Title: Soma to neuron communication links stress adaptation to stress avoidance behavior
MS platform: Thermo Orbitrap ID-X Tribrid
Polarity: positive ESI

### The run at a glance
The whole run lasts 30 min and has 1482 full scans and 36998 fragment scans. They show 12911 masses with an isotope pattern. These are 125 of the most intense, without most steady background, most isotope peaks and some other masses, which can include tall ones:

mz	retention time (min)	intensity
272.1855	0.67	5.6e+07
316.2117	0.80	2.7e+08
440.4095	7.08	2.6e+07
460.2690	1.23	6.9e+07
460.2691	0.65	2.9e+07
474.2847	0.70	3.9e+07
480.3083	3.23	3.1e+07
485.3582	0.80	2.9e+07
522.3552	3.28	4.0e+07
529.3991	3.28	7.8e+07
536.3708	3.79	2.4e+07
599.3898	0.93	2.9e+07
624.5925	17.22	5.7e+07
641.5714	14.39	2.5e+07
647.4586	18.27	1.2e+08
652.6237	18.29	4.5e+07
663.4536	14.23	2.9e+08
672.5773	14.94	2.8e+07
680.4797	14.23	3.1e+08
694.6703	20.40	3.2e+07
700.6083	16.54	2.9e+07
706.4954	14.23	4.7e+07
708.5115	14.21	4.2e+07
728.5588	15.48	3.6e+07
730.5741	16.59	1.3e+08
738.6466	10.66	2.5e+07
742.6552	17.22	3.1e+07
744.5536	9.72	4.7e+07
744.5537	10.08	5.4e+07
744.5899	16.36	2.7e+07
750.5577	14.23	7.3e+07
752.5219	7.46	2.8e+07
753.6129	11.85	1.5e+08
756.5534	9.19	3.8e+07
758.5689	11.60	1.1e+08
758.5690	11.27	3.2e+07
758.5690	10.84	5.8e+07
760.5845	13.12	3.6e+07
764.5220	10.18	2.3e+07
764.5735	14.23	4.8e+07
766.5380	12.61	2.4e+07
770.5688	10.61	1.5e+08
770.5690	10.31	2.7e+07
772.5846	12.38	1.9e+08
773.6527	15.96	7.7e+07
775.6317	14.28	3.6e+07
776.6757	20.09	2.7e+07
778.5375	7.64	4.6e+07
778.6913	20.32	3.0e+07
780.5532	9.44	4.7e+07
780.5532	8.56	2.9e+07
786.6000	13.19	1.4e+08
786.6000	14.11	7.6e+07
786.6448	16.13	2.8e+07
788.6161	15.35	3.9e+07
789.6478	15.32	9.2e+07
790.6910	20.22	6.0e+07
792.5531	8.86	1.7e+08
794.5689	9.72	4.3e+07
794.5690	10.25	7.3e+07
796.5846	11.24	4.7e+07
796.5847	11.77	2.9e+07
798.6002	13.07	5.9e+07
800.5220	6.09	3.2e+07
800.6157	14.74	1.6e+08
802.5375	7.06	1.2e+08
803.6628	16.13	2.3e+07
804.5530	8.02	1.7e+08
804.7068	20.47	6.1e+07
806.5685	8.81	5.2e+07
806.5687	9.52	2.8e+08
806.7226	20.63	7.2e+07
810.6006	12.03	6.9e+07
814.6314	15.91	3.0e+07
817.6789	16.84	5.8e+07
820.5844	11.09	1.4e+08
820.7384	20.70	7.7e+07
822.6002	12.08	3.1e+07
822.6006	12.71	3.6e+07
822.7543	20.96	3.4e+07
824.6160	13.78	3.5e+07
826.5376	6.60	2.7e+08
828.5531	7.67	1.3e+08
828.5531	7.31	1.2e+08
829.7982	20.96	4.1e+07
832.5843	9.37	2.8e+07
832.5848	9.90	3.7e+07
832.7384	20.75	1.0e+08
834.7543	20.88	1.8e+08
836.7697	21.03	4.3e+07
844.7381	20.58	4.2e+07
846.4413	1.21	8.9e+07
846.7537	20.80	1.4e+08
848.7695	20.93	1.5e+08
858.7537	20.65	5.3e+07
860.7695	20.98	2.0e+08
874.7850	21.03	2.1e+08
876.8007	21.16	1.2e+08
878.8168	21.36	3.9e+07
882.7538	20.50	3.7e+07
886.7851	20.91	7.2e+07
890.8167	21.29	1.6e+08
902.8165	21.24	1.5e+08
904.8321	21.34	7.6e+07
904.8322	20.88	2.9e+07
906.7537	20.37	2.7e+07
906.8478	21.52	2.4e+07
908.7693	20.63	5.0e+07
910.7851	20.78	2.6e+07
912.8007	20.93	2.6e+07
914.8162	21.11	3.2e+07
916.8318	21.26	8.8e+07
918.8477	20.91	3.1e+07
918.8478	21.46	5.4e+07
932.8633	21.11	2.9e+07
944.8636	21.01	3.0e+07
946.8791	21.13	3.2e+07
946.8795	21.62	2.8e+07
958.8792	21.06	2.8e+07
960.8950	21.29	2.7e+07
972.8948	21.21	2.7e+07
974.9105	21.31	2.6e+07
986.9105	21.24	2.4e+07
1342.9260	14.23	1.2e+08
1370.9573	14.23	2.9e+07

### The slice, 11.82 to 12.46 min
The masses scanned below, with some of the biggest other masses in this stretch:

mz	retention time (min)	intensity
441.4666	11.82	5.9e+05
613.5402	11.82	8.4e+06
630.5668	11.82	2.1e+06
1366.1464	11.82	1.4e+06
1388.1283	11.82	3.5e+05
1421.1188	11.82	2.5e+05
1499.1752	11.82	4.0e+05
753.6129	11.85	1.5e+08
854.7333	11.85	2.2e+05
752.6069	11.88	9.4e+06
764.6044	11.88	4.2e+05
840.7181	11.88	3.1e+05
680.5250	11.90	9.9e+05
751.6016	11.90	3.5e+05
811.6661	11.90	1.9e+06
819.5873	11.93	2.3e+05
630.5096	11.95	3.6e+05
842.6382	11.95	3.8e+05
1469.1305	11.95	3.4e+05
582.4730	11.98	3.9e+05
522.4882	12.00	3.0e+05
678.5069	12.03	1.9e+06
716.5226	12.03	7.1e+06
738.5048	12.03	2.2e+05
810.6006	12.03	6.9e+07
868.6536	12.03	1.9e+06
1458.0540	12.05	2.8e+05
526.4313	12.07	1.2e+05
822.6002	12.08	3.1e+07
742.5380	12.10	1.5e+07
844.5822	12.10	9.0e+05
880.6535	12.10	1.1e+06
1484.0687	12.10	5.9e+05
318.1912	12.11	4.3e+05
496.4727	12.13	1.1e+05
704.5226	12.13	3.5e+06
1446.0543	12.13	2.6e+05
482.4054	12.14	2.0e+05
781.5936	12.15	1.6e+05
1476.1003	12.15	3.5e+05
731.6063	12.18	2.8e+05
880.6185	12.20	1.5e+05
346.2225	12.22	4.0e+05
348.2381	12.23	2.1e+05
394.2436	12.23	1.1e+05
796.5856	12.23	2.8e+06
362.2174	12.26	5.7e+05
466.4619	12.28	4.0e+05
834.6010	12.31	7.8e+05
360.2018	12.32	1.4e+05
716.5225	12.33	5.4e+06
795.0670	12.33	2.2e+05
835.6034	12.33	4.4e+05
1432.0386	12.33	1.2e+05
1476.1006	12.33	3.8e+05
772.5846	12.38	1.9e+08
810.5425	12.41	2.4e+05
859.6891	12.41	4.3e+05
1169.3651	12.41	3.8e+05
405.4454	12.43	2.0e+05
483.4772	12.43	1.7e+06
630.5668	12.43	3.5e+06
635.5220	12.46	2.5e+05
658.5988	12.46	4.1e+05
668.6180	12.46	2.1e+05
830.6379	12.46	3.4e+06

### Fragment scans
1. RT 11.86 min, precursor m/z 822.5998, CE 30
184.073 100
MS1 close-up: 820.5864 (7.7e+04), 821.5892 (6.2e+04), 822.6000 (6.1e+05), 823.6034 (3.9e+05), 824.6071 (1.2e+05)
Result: Tentative composition C47H85NO8P+.
Annotated peaks: 184.073: C5H15NO4P+

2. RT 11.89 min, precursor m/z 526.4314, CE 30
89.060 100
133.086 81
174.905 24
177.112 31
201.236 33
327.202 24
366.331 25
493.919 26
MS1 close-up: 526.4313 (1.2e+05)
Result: C27H60NO8+; most likely C27H56O8 as [M+NH4]+. No structure assigned. Class: Organooxygen compounds.
Chance of each structure for C27H56O8 [M+NH4]+: CCCCCCCCCCCCCOCCOCCOCCOCCOCCOCCOCCO: 0.19; CCCCCCCCCCCC(C)OCCOCCOCCOCCOCCOCCOCCO (in silico): 0.10; something else: 0.71

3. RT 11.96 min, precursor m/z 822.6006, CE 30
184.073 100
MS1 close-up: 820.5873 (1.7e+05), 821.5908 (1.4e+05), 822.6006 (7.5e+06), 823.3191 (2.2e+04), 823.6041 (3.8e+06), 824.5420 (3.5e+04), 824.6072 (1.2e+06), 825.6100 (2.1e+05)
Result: Tentative composition C47H85NO8P+.
Annotated peaks: 184.073: C5H15NO4P+

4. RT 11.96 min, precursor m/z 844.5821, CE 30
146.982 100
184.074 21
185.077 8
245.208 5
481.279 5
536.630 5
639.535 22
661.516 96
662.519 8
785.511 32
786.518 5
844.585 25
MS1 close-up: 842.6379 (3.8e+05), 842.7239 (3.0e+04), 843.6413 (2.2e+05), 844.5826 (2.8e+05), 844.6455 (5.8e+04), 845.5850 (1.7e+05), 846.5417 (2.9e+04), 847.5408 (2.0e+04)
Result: C47H84NNaO8P+; most likely C47H84NO8P as [M+Na]+. No structure assigned. Class: Glycerophospholipids.
Annotated peaks: 146.982: C2H5NaO4P+; 639.535: C42H71O4+; 844.585: precursor

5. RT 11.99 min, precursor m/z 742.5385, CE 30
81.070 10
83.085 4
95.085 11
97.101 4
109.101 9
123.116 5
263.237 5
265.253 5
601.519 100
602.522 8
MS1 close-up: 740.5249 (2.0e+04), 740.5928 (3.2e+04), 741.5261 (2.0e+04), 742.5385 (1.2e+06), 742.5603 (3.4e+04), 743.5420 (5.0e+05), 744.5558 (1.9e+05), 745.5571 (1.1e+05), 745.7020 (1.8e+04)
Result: Level 3: PE 36:3 | C41H76NO8P | [M+H]+. Sum composition; the individual chains are not resolved.
Annotated peaks: 81.070: C6H9+; 83.085: C6H11+; 95.085: C7H11+; 97.101: C7H13+; 109.101: C8H13+; 123.116: C9H15+; 263.237: C18H31O+; 601.519: C39H69O4+

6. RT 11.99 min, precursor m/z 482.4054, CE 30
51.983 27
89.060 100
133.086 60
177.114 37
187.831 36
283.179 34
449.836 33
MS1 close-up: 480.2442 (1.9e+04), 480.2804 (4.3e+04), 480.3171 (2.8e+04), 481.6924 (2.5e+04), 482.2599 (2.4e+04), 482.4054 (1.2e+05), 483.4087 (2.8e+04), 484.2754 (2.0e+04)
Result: Ion formula C25H56NO7+; adduct and structure open. Class: Organooxygen compounds.

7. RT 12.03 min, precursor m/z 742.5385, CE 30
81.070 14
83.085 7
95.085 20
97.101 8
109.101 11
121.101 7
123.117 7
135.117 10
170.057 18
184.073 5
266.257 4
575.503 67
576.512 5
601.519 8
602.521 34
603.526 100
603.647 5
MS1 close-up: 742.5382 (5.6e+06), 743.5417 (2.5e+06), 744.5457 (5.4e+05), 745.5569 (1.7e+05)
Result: Ion formula C41H77NO8P+; adduct and structure open. Class: Glycerophospholipids.
Annotated peaks: 81.070: C6H9+; 83.085: C6H11+; 95.085: C7H11+; 97.101: C7H13+; 109.101: C8H13+; 121.101: C9H13+; 123.117: C9H15+; 135.117: C10H15+; 170.057: C4H13NO4P+; 184.073: C5H15NO4P+; 575.503: C37H67O4+; 601.519: C39H69O4+

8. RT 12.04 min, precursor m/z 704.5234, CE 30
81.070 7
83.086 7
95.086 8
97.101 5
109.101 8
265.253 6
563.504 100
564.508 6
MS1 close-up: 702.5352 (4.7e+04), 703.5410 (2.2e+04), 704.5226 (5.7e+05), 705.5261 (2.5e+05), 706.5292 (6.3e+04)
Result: Lipid: PE 33:1 (C38H74NO8P, [M+H]+).
Annotated peaks: 81.070: C6H9+; 83.086: C6H11+; 95.086: C7H11+; 97.101: C7H13+; 109.101: C8H13+; 563.504: C36H67O4+

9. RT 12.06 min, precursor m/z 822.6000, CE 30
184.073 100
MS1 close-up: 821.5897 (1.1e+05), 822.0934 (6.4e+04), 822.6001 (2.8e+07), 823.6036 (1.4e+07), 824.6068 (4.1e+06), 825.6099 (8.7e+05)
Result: Comes out with scan 4, and the two masses fit one molecule, C47H84NO8P, as [M+Na]+ there and [M+H]+ here. That would make the ion C47H85NO8P+.
Annotated peaks: 184.073: C5H15NO4P+

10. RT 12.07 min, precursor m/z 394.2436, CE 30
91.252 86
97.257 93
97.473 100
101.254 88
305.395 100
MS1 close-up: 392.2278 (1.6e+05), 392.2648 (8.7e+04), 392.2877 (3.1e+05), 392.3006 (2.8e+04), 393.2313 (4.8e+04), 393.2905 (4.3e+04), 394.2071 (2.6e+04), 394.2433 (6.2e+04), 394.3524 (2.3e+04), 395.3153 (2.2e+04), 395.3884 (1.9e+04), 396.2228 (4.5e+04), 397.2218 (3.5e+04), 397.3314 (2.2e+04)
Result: Tentative composition C18H36NO8+. This ion alone may not settle the call. Some main peaks are unassigned, so the spectrum may be mixed.

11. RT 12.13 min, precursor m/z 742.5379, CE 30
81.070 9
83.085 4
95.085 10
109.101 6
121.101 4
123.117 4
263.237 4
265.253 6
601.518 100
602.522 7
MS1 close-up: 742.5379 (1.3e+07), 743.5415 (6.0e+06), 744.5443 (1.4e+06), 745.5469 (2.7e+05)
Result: PE 36:3, C41H76NO8P, [M+H]+; phosphatidylethanolamine by its class-specific fragments.
Annotated peaks: 81.070: C6H9+; 83.085: C6H11+; 95.085: C7H11+; 109.101: C8H13+; 121.101: C9H13+; 123.117: C9H15+; 263.237: C18H31O+; 265.253: C18H33O+; 601.518: C39H69O4+

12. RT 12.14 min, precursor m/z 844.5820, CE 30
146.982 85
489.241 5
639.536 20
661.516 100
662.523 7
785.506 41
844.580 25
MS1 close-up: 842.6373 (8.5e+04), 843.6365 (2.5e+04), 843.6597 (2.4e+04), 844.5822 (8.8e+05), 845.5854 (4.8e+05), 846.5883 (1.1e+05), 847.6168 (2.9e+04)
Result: C47H84NNaO8P+; most likely C47H84NO8P as [M+Na]+. No structure assigned. Class: Glycerophospholipids.
Annotated peaks: 146.982: C2H5NaO4P+; 639.536: C45H69NO+•; 662.523: C38H74NNaO4P+; 785.506: C44H75NaO8P+ loss of C3H9N; 844.580: precursor

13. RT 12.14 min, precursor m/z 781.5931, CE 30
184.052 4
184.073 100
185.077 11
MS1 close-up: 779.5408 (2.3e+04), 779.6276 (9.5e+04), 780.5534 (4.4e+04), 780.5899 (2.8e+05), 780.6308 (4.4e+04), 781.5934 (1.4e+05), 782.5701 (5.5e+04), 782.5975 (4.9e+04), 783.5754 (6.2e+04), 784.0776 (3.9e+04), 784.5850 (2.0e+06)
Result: Tentative composition C45H83NO7P+.

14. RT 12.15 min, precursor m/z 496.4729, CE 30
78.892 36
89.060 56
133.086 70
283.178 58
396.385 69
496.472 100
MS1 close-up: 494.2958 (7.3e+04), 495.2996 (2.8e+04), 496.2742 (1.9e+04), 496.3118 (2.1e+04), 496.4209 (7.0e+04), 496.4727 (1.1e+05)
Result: Tentative composition C31H62NO3+. This scan alone may not settle the call.

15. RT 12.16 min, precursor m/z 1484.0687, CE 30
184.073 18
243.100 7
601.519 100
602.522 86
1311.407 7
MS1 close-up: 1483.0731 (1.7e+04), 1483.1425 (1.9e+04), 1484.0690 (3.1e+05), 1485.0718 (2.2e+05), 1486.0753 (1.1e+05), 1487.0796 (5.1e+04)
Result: Tentative composition C82H153N2O16P2+. This ion alone may not settle the call. Some main peaks are unassigned, so the spectrum may be mixed.

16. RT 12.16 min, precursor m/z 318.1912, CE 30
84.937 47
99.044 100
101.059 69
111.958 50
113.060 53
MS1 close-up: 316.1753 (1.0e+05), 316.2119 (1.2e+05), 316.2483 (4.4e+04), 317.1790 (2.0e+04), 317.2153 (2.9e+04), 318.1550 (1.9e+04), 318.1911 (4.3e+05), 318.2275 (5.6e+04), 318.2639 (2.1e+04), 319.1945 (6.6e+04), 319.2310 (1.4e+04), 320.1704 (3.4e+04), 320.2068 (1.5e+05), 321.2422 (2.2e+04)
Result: Tentative composition C15H28NO6+.
Annotated peaks: 99.044: C5H7O2+; 101.059: C5H9O2+; 113.060: C6H9O2+

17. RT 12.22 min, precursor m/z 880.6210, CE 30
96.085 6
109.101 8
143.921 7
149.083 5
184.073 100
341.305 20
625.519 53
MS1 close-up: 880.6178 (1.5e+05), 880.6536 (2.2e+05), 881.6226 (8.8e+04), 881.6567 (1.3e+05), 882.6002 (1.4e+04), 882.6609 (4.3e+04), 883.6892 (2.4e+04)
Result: A weak lead: PC 40:2, C48H92NO8P, [M+K]+. This ion alone may not settle the call. The spectrum may be mixed.
Annotated peaks: 109.101: C8H13+; 341.305: C21H41O3+

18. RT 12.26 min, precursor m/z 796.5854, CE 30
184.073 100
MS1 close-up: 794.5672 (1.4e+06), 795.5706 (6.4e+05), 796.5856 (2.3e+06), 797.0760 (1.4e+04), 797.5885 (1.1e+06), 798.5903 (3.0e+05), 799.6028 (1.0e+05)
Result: C45H83NO8P+; most likely C45H82NO8P as [M+H]+. No structure assigned. Class: Glycerophospholipids.
Annotated peaks: 184.073: C5H15NO4P+

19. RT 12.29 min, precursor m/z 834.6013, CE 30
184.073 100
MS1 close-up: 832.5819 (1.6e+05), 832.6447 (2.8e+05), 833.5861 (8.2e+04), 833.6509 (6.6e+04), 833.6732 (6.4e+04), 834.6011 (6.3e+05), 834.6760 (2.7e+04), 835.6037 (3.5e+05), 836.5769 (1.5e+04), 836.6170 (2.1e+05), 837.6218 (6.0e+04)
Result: [M+H]+ of PC 40:6, C48H84NO8P.
Annotated peaks: 184.073: C5H15NO4P+

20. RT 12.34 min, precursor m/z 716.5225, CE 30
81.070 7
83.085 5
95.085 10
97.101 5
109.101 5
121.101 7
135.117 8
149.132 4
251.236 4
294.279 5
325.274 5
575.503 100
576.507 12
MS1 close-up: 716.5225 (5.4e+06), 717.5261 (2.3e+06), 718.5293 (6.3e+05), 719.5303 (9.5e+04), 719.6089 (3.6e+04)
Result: PE 34:2, C39H74NO8P, [M+H]+; phosphatidylethanolamine by its class-specific fragments.
Annotated peaks: 81.070: C6H9+; 83.085: C6H11+; 95.085: C7H11+; 97.101: C7H13+; 109.101: C8H13+; 121.101: C9H13+; 135.117: C10H15+; 149.132: C11H17+; 251.236: C17H31O+; 294.279: C19H36NO+; 325.274: C20H37O3+; 575.503: C37H67O4+

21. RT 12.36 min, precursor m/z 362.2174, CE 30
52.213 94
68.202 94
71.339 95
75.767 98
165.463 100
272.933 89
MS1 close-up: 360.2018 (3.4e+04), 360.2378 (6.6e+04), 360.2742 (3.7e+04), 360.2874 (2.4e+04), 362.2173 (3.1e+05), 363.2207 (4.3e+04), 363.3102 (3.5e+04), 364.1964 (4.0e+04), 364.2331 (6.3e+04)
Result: Ion formula C17H32NO7+; adduct and structure open. This scan alone may not settle the call. Some main peaks are unassigned, so the spectrum may be mixed.

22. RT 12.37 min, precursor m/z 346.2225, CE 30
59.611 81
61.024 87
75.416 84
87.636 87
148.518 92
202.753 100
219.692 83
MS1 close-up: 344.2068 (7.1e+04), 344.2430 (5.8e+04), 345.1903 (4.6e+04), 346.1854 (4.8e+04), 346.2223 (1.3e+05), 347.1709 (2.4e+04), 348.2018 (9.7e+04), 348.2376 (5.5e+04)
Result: Tentative composition C17H32NO6+. This scan alone may not settle the call. Some main peaks are unassigned, so the spectrum may be mixed.

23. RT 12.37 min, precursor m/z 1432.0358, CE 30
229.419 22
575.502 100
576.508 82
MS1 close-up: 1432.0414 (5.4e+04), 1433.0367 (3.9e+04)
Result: Comes out with scan 20, and the two masses fit one molecule, C39H74NO8P, as [M+H]+ there and [2M+H]+ here. So this ion is probably C78H149N2O16P2+.

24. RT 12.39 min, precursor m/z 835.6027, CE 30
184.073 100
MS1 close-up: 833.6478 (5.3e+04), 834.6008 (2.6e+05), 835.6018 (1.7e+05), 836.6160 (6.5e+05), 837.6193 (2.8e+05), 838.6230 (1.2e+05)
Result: Probably PC 40:6, C48H84NO8P, as [M+H]+. What was isolated is the M+1 isotope of that ion.

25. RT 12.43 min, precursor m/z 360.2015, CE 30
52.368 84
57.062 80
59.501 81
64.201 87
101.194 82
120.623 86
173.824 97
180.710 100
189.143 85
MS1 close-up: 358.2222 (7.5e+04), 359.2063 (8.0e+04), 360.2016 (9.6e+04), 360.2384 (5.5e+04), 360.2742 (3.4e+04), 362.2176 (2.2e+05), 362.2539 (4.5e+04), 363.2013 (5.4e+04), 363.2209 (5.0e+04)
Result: Tentative composition C17H30NO7+. This ion alone may not settle the call. Some main peaks are unassigned, so the spectrum may be mixed.

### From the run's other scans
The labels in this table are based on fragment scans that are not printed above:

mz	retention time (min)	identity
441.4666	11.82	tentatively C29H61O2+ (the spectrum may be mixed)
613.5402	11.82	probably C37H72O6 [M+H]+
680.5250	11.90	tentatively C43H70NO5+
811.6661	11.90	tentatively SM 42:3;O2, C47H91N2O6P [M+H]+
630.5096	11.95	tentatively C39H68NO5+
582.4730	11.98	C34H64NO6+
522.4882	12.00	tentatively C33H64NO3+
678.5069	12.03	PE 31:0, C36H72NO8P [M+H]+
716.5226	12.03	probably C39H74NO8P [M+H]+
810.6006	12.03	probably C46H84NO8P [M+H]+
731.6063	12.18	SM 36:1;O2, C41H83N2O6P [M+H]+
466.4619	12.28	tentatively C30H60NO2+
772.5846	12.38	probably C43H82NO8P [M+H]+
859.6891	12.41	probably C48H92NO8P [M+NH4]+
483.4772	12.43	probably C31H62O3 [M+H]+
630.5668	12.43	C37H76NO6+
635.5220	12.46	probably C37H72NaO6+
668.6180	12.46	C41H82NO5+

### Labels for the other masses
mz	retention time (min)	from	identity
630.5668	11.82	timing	probably [M+NH4]+ of the molecule that gives 613.5402 (C37H72O6)
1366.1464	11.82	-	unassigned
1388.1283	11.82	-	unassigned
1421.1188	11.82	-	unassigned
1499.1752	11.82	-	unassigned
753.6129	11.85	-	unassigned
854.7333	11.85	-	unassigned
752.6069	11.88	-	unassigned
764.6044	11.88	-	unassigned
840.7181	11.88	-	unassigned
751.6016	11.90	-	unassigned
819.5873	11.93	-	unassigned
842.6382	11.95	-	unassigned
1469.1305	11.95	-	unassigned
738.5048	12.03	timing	probably [M+Na]+ of the molecule that gives 716.5226 (C39H74NO8P)
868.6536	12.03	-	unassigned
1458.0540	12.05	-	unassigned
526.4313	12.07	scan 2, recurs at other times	probably C27H56O8 [M+NH4]+ (perhaps background, or a peak's tail)
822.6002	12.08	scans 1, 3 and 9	probably C47H84NO8P [M+H]+
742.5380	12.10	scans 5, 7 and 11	PE 36:3, C41H76NO8P [M+H]+
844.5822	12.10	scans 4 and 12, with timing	probably [M+Na]+ of the molecule that gives 822.6002 (C47H84NO8P)
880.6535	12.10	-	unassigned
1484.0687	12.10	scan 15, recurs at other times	tentatively C82H153N2O16P2+ (the spectrum may be mixed) (perhaps background, or a peak's tail)
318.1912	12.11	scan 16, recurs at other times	tentatively C15H28NO6+ (perhaps background, or a peak's tail)
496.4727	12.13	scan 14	tentatively C31H62NO3+
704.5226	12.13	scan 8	PE 33:1, C38H74NO8P [M+H]+
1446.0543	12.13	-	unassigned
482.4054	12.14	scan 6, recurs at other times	C25H56NO7+ (perhaps background, or a peak's tail)
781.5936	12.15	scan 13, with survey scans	probably an isotope peak of 780.5900
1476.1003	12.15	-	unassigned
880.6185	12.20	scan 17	tentatively PC 40:2, C48H92NO8P [M+K]+ (the spectrum may be mixed)
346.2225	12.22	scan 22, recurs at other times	tentatively C17H32NO6+ (the spectrum may be mixed) (perhaps background, or a peak's tail)
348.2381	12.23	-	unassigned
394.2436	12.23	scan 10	tentatively C18H36NO8+ (the spectrum may be mixed)
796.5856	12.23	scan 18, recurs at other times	probably C45H82NO8P [M+H]+ (perhaps background, or a peak's tail)
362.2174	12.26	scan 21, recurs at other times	probably C17H32NO7+ (the spectrum may be mixed) (perhaps background, or a peak's tail)
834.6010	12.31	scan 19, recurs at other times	PC 40:6, C48H84NO8P [M+H]+ (perhaps background, or a peak's tail)
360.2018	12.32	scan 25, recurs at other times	tentatively C17H30NO7+ (the spectrum may be mixed) (perhaps background, or a peak's tail)
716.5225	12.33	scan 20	PE 34:2, C39H74NO8P [M+H]+
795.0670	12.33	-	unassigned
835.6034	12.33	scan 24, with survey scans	probably an isotope peak of 834.6010
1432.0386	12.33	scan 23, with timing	probably [2M+H]+ of the molecule that gives 716.5225 (PE 34:2)
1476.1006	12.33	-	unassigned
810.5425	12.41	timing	probably [M+K]+ of the molecule that gives 772.5846 (C43H82NO8P)
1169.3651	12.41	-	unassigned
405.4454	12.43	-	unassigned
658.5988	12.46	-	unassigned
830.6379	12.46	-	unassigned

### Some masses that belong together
- At 11.82 min, 2 masses probably come from one molecule, C37H72O6: 613.5402 [M+H]+ and 630.5668 [M+NH4]+.
- At 12.03 min, 2 masses probably come from one molecule, C39H74NO8P: 716.5226 [M+H]+ and 738.5048 [M+Na]+.
- At 12.08 min, 2 masses probably come from one molecule, C47H84NO8P: 822.6002 [M+H]+ and 844.5822 [M+Na]+.
- At 12.33 min, 2 masses probably come from one molecule, PE 34:2 (C39H74NO8P): 716.5225 [M+H]+ and 1432.0386 [2M+H]+.
- At 12.38 min, 2 masses probably come from one molecule, C43H82NO8P: 772.5846 [M+H]+ and 810.5425 [M+K]+.